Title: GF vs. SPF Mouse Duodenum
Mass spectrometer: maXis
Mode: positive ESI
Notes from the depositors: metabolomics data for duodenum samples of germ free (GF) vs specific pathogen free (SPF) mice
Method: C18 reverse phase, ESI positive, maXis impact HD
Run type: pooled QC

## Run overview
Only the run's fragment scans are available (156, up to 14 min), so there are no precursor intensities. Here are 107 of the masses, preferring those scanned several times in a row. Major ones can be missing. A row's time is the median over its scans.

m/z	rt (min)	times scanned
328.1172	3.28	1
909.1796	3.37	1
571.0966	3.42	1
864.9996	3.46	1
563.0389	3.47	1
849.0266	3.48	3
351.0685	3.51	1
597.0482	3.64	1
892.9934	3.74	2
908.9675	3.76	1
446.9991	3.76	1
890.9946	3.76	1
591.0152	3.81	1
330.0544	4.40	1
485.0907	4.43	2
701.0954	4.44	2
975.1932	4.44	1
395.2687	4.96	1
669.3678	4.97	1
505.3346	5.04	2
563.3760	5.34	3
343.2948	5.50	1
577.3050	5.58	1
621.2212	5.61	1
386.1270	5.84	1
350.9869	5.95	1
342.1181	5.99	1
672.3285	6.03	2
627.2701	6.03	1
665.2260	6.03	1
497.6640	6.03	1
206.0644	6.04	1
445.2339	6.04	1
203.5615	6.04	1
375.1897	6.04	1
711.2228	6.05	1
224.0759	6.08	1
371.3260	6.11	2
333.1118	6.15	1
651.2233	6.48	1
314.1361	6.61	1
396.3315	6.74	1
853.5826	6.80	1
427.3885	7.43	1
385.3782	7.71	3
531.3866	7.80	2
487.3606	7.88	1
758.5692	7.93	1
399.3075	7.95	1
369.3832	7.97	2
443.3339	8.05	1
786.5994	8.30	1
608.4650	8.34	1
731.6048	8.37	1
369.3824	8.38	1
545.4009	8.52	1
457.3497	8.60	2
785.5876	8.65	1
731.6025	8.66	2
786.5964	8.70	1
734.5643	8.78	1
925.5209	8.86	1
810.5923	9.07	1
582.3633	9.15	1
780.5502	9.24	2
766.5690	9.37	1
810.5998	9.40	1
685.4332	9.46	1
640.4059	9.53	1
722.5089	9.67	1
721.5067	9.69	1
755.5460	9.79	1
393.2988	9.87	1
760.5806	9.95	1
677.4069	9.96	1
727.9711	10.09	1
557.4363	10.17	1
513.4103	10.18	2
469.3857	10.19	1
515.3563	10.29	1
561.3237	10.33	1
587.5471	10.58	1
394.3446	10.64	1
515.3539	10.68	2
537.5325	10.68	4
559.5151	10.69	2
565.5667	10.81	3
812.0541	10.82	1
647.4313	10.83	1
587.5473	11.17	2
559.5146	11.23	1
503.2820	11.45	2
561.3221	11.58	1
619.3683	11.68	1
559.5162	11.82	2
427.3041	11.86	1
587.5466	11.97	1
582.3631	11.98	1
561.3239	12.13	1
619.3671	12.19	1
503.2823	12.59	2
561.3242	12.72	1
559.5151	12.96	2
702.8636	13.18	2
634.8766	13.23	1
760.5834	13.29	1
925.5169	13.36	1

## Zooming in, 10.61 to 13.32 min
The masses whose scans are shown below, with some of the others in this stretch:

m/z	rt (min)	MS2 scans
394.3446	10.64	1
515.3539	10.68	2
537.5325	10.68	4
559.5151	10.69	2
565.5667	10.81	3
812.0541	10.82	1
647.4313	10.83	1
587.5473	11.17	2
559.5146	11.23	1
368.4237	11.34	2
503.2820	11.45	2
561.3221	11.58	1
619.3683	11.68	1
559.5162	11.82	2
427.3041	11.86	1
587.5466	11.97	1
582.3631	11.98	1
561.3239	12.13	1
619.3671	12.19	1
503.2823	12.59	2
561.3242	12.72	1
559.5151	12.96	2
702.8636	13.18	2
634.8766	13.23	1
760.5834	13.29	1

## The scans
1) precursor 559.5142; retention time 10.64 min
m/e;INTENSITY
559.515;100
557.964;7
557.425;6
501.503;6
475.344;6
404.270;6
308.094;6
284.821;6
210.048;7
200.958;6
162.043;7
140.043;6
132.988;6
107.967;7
Ion formula probably C34H68N2NaO2+. This ion alone may not settle the call.

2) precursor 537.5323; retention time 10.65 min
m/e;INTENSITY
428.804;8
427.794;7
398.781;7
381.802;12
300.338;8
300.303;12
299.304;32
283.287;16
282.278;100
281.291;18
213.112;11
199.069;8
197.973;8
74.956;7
Ion C34H69N2O2+, likely [M+H]+ of C34H68N2O2; structure open. A better scan would help confirm this.
Peak assignments:
  299.304 C18H39N2O+
  282.278 C18H36NO+
Candidates for C34H68N2O2 [M+H]+, with the chance of each:
  N-[2-(hexadecanoylamino)ethyl]hexadecanamide, CCCCCCCCCCCCCCCC(=O)NCCNC(=O)CCCCCCCCCCCCCCC, p=26%
  2-hexyl-N-[2-(2-hexyldecanoylamino)ethyl]decanamide, CCCCCCCCC(CCCCCC)C(=O)NCCNC(=O)C(CCCCCC)CCCCCCCC, p=4%
  none of these, p=70%

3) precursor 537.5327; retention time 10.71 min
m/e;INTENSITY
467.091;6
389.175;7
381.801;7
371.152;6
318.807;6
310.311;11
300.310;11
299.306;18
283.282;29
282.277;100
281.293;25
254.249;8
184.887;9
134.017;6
Ion formula probably C34H69N2O2+. A better scan would help confirm this.

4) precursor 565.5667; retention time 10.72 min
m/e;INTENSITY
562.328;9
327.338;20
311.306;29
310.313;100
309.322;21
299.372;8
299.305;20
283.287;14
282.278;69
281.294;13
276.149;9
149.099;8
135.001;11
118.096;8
Ion C36H73N2O2+, likely [M+H]+ of C36H72N2O2; structure open.

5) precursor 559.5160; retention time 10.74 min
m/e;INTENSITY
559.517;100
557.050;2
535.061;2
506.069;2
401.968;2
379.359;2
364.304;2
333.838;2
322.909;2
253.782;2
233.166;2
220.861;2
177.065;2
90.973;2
Comes out with scan 2, and the two masses fit one molecule, C34H68N2O2, as [M+H]+ there and [M+Na]+ here. The ion is then C34H68N2NaO2+.

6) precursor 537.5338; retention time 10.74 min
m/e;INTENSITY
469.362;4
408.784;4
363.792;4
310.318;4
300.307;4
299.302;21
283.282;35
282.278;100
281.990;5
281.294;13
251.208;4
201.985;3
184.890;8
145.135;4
Ion C34H69N2O2+, likely [M+H]+ of C34H68N2O2; structure open. A better scan would help confirm this.
Peak assignments:
  282.278 C18H36NO+
  281.294 C18H37N2+
Candidates for C34H68N2O2 [M+H]+, with the chance of each:
  N-[2-(hexadecanoylamino)ethyl]hexadecanamide, CCCCCCCCCCCCCCCC(=O)NCCNC(=O)CCCCCCCCCCCCCCC, p=15%
  2-hexyl-N-[2-(2-hexyldecanoylamino)ethyl]decanamide, CCCCCCCCC(CCCCCC)C(=O)NCCNC(=O)C(CCCCCC)CCCCCCCC, p=3%
  none of these, p=82%

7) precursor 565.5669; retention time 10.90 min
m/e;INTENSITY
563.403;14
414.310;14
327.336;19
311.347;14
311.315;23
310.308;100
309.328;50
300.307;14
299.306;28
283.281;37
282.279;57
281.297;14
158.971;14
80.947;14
Ion formula probably C36H73N2O2+.

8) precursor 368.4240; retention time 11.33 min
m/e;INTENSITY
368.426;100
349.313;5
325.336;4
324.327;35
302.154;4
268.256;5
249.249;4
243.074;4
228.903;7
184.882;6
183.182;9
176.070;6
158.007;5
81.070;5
Ion formula probably C25H54N+. A better scan would help confirm this.

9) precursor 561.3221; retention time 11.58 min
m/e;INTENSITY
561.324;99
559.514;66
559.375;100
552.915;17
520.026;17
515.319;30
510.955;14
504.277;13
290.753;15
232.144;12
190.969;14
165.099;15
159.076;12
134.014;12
Mass differences fit CH2O2 to 515.319. Fragments with one fitting formula: 159.076 C6H11N2O3+.

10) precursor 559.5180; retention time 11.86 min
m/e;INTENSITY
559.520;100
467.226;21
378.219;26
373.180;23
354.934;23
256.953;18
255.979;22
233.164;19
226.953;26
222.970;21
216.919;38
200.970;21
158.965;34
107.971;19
Likely inorganic or metal-containing ion.

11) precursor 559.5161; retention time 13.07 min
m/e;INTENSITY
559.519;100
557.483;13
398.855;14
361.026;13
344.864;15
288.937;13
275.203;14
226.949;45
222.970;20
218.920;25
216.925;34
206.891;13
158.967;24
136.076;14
Likely inorganic or metal-containing ion.

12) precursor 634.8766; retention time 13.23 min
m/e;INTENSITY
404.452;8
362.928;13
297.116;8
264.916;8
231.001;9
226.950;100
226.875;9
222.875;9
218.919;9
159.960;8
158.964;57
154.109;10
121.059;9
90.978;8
Likely salt cluster ion.

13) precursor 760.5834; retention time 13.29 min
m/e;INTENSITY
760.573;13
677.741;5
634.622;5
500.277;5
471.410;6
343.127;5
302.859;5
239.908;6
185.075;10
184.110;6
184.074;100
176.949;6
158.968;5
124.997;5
phosphatidylcholine; PC 34:1; C42H82NO8P; [M+H]+.
Peak assignments:
  184.110 C6H19NO3P+
  184.074 C5H15NO4P+
  158.968 CH4O7P+

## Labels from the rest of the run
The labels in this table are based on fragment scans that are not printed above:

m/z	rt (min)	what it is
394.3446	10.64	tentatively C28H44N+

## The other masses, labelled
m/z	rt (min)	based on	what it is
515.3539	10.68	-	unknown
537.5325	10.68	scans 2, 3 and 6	probably C34H68N2O2 [M+H]+
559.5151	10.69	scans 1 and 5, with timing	probably [M+Na]+ of the molecule that gives 537.5325 (C34H68N2O2)
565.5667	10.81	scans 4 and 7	probably C36H72N2O2 [M+H]+
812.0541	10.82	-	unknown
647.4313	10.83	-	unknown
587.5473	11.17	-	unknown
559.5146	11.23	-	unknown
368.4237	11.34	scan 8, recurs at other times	tentatively C25H54N+ (perhaps background, or a peak's tail)
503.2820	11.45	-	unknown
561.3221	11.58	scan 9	unknown
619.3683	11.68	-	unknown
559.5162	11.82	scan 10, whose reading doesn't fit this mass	unknown
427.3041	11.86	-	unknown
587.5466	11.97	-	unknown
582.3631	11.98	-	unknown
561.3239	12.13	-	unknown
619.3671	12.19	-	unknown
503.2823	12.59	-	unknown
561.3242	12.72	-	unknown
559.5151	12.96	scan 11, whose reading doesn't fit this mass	unknown
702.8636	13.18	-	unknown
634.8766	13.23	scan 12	probably a salt cluster ion
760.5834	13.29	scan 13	PC 34:1, C42H82NO8P [M+H]+

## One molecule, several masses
- At 10.68 min, 2 masses probably come from one molecule, C34H68N2O2: 537.5325 [M+H]+ and 559.5151 [M+Na]+.